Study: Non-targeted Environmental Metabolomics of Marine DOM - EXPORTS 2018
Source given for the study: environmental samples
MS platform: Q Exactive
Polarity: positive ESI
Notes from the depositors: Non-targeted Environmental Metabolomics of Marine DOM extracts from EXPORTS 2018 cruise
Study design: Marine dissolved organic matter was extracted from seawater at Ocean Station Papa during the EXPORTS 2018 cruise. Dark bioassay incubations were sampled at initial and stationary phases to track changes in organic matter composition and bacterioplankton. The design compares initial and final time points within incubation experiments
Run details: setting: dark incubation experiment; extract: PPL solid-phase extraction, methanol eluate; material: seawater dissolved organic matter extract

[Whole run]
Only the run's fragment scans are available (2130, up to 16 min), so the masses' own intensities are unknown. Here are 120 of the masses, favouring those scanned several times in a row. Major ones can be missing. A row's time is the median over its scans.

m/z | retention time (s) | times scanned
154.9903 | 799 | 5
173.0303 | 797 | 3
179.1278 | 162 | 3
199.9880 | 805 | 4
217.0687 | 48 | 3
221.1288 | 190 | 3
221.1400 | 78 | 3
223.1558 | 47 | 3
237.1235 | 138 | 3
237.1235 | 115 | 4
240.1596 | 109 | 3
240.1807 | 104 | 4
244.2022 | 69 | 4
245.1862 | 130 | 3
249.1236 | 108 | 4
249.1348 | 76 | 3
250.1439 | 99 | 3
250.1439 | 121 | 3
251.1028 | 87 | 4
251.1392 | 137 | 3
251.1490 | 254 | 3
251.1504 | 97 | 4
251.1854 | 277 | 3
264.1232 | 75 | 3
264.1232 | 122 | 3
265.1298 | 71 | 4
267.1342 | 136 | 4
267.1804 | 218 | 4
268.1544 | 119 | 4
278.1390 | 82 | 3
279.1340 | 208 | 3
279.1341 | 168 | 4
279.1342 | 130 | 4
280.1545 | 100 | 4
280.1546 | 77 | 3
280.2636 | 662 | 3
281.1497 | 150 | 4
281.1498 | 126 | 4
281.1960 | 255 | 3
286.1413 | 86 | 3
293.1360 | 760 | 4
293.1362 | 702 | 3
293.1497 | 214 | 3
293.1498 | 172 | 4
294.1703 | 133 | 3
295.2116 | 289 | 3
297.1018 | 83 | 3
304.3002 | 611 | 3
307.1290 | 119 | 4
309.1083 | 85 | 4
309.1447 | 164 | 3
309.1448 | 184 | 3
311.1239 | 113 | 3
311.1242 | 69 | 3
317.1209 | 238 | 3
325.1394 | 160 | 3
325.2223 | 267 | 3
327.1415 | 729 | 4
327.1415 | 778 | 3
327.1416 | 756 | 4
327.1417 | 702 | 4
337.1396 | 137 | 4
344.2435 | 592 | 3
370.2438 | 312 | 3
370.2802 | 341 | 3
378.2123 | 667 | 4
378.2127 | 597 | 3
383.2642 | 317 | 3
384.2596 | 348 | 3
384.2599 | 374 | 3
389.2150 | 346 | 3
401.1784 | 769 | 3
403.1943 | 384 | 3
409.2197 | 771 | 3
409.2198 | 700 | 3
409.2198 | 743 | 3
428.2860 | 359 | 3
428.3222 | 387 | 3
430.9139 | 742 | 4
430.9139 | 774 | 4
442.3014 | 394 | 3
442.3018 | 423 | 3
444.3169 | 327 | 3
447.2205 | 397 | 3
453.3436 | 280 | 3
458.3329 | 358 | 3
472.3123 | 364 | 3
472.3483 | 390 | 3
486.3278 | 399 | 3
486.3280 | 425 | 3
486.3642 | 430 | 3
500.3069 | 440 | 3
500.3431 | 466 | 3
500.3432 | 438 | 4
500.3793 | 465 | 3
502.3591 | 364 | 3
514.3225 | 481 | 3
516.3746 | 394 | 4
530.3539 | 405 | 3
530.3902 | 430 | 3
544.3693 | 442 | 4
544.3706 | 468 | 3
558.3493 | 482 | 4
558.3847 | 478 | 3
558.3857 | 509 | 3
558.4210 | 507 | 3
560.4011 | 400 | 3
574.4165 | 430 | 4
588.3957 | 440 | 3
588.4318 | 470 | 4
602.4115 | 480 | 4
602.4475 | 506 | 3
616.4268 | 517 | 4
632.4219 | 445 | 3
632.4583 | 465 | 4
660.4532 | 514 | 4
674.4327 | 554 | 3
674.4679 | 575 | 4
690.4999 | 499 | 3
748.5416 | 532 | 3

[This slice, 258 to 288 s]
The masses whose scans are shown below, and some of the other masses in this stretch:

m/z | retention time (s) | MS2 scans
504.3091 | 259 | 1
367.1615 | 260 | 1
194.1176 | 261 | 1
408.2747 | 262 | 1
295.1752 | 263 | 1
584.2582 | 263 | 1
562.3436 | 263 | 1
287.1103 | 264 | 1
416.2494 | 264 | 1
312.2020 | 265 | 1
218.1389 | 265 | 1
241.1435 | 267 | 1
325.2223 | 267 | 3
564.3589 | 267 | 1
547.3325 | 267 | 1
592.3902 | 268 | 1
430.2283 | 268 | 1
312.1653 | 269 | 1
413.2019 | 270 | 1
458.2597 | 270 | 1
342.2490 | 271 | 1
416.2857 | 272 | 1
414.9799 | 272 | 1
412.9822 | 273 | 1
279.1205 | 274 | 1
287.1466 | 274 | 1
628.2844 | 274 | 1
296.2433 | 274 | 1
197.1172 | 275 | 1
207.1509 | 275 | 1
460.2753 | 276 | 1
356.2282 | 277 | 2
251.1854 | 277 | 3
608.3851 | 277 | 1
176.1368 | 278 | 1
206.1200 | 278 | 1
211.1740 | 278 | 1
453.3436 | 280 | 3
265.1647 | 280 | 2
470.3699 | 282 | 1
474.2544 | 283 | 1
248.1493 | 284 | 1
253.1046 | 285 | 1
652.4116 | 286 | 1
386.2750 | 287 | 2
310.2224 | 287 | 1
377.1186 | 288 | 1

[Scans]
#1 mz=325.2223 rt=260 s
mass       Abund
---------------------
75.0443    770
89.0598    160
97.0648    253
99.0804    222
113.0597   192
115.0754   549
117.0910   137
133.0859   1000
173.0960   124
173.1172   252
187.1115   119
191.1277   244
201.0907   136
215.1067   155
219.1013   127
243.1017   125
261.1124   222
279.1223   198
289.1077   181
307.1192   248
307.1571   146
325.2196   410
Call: Likely formula C15H32O7 ([M+H]+, ion C15H33O7+). Estimated probability 0.96.

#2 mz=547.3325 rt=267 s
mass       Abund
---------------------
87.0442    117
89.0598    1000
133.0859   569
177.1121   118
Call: Likely dodecaethylene glycol, OCCOCCOCCOCCOCCOCCOCCOCCOCCOCCOCCOCCO (C24H50O13, [M+H]+). Estimated probability 0.84. Class: Organooxygen compounds.
Structure candidates for C24H50O13 [M+H]+, most likely first: dodecaethylene glycol, OCCOCCOCCOCCOCCOCCOCCOCCOCCOCCOCCOCCO (84%) | none of these (16%)

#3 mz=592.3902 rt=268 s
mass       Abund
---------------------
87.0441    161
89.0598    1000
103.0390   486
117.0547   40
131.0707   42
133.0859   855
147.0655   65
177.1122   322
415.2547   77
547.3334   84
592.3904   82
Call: Likely formula C26H54O13 ([M+NH4]+, ion C26H58NO13+). Estimated probability 0.74. Class: Organooxygen compounds.

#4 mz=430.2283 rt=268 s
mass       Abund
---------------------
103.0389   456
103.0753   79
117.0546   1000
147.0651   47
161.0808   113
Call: Likely COC(=O)COCCOCCOCCOCCOCCOCCOCC(=O)O (C17H32O11, [M+NH4]+). Estimated probability 0.74.
Structure candidates for C17H32O11 [M+NH4]+, most likely first: COC(=O)COCCOCCOCCOCCOCCOCCOCC(=O)O (74%) | none of these (26%)

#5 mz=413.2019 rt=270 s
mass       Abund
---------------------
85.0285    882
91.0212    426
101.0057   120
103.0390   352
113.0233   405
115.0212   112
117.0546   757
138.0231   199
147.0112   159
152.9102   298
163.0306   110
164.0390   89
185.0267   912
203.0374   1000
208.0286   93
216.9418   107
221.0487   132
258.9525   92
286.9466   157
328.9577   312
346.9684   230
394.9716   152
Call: Comes out with scan 4, and together they fit one molecule, C17H32O11, as [M+NH4]+ there and [M+H]+ here. The ion is then C17H33O11+.

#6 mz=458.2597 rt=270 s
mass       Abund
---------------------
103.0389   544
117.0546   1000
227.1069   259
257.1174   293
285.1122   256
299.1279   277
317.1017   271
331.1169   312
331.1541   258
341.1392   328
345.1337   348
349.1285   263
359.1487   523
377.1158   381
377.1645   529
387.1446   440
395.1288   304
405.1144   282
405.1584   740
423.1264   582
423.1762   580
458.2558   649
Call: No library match. No formula scored well. By mass alone: 117.0546 C5H9O3+, 103.0389 C4H7O3+.

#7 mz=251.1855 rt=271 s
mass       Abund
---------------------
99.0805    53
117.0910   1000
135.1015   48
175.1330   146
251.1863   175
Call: Ion formula C12H27O5+; adduct and structure open. Estimated probability 1.00.

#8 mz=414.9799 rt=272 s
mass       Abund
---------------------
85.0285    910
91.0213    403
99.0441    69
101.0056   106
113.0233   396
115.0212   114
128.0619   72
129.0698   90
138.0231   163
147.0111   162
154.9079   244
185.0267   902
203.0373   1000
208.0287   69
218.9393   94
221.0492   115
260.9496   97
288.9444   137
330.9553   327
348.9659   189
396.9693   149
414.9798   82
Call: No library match. No formula scored well. Precursor loses H2O to 396.9693. By mass alone: 129.0698 C10H9+, 113.0233 C5H5O3+, 99.0441 C5H7O2+, 85.0285 C4H5O2+.

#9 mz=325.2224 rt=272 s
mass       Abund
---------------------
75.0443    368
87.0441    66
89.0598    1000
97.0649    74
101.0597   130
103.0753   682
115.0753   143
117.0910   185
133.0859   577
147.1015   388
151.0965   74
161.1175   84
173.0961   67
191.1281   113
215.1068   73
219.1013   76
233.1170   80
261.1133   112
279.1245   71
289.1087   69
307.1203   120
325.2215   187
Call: Assigned ions: 103.0753 C5H11O2+, 89.0598 C4H9O2+. Likely formula C15H32O7 ([M+H]+, ion C15H33O7+). Estimated probability 0.92.

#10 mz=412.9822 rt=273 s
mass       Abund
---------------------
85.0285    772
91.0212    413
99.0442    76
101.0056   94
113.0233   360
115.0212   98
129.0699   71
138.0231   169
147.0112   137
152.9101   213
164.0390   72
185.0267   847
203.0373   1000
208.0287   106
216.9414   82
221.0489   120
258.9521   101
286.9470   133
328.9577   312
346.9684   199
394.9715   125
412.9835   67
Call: Likely metal adduct ion. Estimated probability 0.55.

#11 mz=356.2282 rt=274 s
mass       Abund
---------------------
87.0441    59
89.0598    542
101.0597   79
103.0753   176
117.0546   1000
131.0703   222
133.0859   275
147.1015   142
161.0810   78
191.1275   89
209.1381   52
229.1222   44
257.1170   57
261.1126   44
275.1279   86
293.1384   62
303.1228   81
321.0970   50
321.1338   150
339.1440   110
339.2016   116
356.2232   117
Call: Fragment formulas: 133.0859 C6H13O3+, 117.0546 C5H9O3+, 89.0598 C4H9O2+. Likely formula C15H30O8 ([M+NH4]+, ion C15H34NO8+). Estimated probability 0.96.

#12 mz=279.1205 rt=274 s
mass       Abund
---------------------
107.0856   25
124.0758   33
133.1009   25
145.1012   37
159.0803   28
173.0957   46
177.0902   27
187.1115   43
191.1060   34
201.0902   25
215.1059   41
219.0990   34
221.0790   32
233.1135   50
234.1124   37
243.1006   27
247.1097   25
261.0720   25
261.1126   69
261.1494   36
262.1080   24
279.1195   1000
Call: Ion formula C13H20NaO5+; adduct and structure open. Another ion of the same compound would help confirm this. Estimated probability 0.97.

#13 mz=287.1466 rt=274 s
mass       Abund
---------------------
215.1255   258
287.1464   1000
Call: Likely formula C12H24O6 ([M+Na]+, ion C12H24NaO6+). Estimated probability 0.75.

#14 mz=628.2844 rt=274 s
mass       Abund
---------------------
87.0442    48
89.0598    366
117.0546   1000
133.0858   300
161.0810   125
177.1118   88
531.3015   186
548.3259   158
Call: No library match. No formula scored well. By mass alone: 161.0810 C7H13O4+, 133.0858 C6H13O3+, 117.0546 C5H9O3+, 89.0598 C4H9O2+.

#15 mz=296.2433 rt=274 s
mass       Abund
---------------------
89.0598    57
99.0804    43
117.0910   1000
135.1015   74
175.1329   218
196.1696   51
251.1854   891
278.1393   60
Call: [M+NH4]+ of C14H30O5; best candidate, uncertain: CCOCC(C)OCC(C)OCC(C)OCC(C)O. Estimated probability 0.61.
Structure candidates for C14H30O5 [M+NH4]+, most likely first: CCOCC(C)OCC(C)OCC(C)OCC(C)O (61%) | 2-[2-[2-(2-ethoxypropoxy)propoxy]propoxy]propan-1-ol, CCOC(C)COC(C)COC(C)COC(C)CO (6%) | none of these (33%)

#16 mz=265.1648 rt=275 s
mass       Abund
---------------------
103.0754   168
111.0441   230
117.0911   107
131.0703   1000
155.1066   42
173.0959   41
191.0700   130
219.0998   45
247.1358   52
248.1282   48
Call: Likely formula C12H24O6 ([M+H]+, ion C12H25O6+). Estimated probability 0.93.
Structure candidates for C12H24O6 [M+H]+, most likely first: CC(O)COC(C)COC(C)COC(C)C(=O)O (in silico) (15%) | 2-[2-(2-hydroxypropoxy)propoxy]propyl 2-hydroxypropanoate, CC(O)COC(C)COC(C)COC(=O)C(C)O (5%) | 18-Crown-6, C1COCCOCCOCCOCCOCCO1 (3%) | none of these (77%)

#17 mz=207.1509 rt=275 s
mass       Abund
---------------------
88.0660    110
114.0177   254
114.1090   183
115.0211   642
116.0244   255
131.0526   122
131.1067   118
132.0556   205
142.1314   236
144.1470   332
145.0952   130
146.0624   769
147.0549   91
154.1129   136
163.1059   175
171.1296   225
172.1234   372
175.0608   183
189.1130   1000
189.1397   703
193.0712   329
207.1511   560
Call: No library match. No formula scored well. Precursor loses H2O to 189.1397, 2 H2O to 171.1296.

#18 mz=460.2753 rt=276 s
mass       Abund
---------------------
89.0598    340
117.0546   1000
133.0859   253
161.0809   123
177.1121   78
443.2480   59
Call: Assigned product ions: 161.0809 C7H13O4+, 133.0859 C6H13O3+, 117.0546 C5H9O3+, 89.0598 C4H9O2+. Likely COC(=O)COCCOCCOCCOCCOCCOCCOCCOCCO (C19H38O11, [M+NH4]+). Estimated probability 0.74.
Structure candidates for C19H38O11 [M+NH4]+, most likely first: COC(=O)COCCOCCOCCOCCOCCOCCOCCOCCO (74%) | O=C(O)CCOCCOCCOCCOCCOCCOCCOCCOCCO (5%) | none of these (21%)

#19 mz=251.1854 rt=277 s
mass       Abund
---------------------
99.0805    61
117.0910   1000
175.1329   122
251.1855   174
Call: Ion formula C12H27O5+; adduct and structure open. Estimated probability 1.00. Class: Organooxygen compounds.

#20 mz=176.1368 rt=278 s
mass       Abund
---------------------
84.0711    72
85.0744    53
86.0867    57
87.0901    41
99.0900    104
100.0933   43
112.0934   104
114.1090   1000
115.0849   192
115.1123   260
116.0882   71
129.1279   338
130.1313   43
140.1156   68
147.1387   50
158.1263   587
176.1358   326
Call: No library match. No formula scored well. Precursor loses H2O to 158.1263.

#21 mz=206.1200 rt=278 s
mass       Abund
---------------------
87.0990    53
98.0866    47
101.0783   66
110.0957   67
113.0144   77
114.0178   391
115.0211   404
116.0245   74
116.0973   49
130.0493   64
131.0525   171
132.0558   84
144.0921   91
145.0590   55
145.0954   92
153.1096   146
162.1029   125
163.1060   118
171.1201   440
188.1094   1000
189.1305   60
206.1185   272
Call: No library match. No formula scored well. Precursor loses H2O to 188.1094.

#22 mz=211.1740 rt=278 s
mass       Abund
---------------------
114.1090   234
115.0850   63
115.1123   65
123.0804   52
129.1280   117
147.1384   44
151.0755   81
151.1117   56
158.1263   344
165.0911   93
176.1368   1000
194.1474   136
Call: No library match. No formula scored well. Precursor loses NH3 to 194.1474, H2O + NH3 to 176.1368.

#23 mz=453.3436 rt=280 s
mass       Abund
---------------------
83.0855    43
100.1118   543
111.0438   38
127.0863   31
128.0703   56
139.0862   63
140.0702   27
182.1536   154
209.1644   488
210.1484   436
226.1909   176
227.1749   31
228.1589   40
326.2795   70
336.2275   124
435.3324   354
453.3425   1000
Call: Peaks explained: 210.1484 C12H20NO2+, 209.1644 C12H21N2O+, 100.1118 C6H14N+. Ion formula C24H45N4O4+; adduct and structure open. Estimated probability 1.00.

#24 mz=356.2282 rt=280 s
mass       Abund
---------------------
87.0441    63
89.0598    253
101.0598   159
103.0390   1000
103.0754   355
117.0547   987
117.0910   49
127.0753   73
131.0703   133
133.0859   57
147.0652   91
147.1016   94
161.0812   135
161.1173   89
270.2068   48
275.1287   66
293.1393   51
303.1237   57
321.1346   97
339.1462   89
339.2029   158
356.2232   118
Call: Likely formula C15H30O8 ([M+NH4]+, ion C15H34NO8+). Estimated probability 0.86.

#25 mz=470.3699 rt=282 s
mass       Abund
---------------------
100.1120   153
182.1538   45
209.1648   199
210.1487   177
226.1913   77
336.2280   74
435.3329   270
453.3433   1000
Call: Fragment formulas: 453.3433 C24H45N4O4+, 435.3329 C24H43N4O3+, 210.1487 C12H20NO2+, 209.1648 C12H21N2O+. [M+NH4]+ of C24H44N4O4; best candidate, uncertain: O=C1CCCCC(=O)NCCCCCCNC(=O)CCCCC(=O)NCCCCCCN1. Estimated probability 0.68.
Structure candidates for C24H44N4O4 [M+NH4]+, most likely first: O=C1CCCCC(=O)NCCCCCCNC(=O)CCCCC(=O)NCCCCCCN1 (68%) | none of these (32%)

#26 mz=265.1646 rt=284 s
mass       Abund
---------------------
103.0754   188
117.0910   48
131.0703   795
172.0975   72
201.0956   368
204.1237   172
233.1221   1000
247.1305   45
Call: Ion formula C12H25O6+; adduct and structure open. This scan alone may not settle the call. Some main peaks are unassigned, so the spectrum may be mixed.

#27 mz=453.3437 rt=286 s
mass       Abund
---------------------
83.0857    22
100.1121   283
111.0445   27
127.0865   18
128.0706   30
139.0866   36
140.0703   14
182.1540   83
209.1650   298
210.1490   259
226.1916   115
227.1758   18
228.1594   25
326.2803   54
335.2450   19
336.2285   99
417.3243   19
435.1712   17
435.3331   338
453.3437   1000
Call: Elutes with scan 25, and the two masses fit one molecule, C24H44N4O4, as [M+NH4]+ there and [M+H]+ here. The ion is then C24H45N4O4+.

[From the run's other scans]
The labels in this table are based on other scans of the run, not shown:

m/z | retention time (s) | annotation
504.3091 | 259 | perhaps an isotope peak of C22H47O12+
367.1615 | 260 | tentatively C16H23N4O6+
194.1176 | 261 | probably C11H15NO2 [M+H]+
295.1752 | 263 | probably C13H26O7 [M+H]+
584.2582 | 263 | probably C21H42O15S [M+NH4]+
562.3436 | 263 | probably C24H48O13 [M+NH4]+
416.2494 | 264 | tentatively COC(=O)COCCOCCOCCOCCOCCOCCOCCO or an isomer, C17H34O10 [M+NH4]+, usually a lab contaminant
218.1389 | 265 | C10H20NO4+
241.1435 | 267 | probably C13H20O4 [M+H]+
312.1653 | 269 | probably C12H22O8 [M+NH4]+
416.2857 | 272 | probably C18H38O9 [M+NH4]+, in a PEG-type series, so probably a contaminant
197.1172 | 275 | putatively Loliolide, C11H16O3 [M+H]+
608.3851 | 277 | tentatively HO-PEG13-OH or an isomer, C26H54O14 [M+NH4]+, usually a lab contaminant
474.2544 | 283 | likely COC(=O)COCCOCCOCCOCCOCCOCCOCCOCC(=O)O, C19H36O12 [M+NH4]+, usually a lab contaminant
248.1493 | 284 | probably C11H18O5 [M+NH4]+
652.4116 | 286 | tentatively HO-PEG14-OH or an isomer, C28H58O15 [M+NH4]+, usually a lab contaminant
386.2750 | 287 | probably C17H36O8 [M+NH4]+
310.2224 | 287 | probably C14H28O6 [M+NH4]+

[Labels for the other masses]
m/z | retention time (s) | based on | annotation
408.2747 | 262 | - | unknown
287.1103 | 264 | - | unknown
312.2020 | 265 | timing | probably [M+NH4]+ of the molecule that gives 295.1752 (C13H26O7)
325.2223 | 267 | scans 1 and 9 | probably C15H32O7 [M+H]+
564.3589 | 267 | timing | probably [M+NH4]+ of the molecule that gives 547.3325 (likely dodecaethylene glycol), usually a lab contaminant
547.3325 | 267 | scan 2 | likely dodecaethylene glycol, C24H50O13 [M+H]+, usually a lab contaminant
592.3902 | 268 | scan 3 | probably C26H54O13 [M+NH4]+, in a PEG-type series, so probably a contaminant
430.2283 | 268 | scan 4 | likely COC(=O)COCCOCCOCCOCCOCCOCCOCC(=O)O, C17H32O11 [M+NH4]+, usually a lab contaminant
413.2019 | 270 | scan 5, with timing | probably [M+H]+ of the molecule that gives 430.2283 (likely COC(=O)COCCOCCOCCOCCOCCOCCOCC(=O)O), usually a lab contaminant
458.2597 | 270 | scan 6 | unknown
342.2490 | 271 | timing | probably [M+NH4]+ of the molecule that gives 325.2223 (C15H32O7)
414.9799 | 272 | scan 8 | unknown
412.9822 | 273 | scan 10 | probably a metal adduct ion
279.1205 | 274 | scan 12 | probably C13H20NaO5+
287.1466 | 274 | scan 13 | probably C12H24O6 [M+Na]+
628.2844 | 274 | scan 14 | unknown
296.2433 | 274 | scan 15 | tentatively CCOCC(C)OCC(C)OCC(C)OCC(C)O, C14H30O5 [M+NH4]+, usually a lab contaminant
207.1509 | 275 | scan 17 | unknown
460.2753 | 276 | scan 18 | likely COC(=O)COCCOCCOCCOCCOCCOCCOCCOCCO, C19H38O11 [M+NH4]+, usually a lab contaminant
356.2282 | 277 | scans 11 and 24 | probably C15H30O8 [M+NH4]+
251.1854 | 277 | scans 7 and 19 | C12H27O5+
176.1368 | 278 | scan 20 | unknown
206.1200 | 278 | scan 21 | unknown
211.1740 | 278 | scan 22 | unknown
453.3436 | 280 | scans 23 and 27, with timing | probably [M+H]+ of the molecule that gives 470.3699 (tentatively O=C1CCCCC(=O)NCCCCCCNC(=O)CCCCC(=O)NCCCCCCN1), usually a lab contaminant
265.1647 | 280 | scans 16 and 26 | probably C12H24O6 [M+H]+
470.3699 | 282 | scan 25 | tentatively O=C1CCCCC(=O)NCCCCCCNC(=O)CCCCC(=O)NCCCCCCN1, C24H44N4O4 [M+NH4]+, usually a lab contaminant
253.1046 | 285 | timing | probably [M+Na]+ of the molecule that gives 248.1493 (C11H18O5)
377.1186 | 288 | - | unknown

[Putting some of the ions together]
- At 263 s, 2 masses probably come from one molecule, C13H26O7: 295.1752 [M+H]+ and 312.2020 [M+NH4]+.
- At 267 s, 2 masses probably come from one molecule, C15H32O7: 325.2223 [M+H]+ and 342.2490 [M+NH4]+.
- At 267 s, 2 masses probably come from one molecule, likely dodecaethylene glycol (C24H50O13), usually a lab contaminant: 547.3325 [M+H]+ and 564.3589 [M+NH4]+.
- At 268 s, 2 masses probably come from one molecule, likely COC(=O)COCCOCCOCCOCCOCCOCCOCC(=O)O (C17H32O11), usually a lab contaminant: 430.2283 [M+NH4]+ and 413.2019 [M+H]+.
- At 282 s, 2 masses probably come from one molecule, tentatively O=C1CCCCC(=O)NCCCCCCNC(=O)CCCCC(=O)NCCCCCCN1 (C24H44N4O4), usually a lab contaminant: 470.3699 [M+NH4]+ and 453.3436 [M+H]+.
- At 284 s, 2 masses probably come from one molecule, C11H18O5: 248.1493 [M+NH4]+ and 253.1046 [M+Na]+.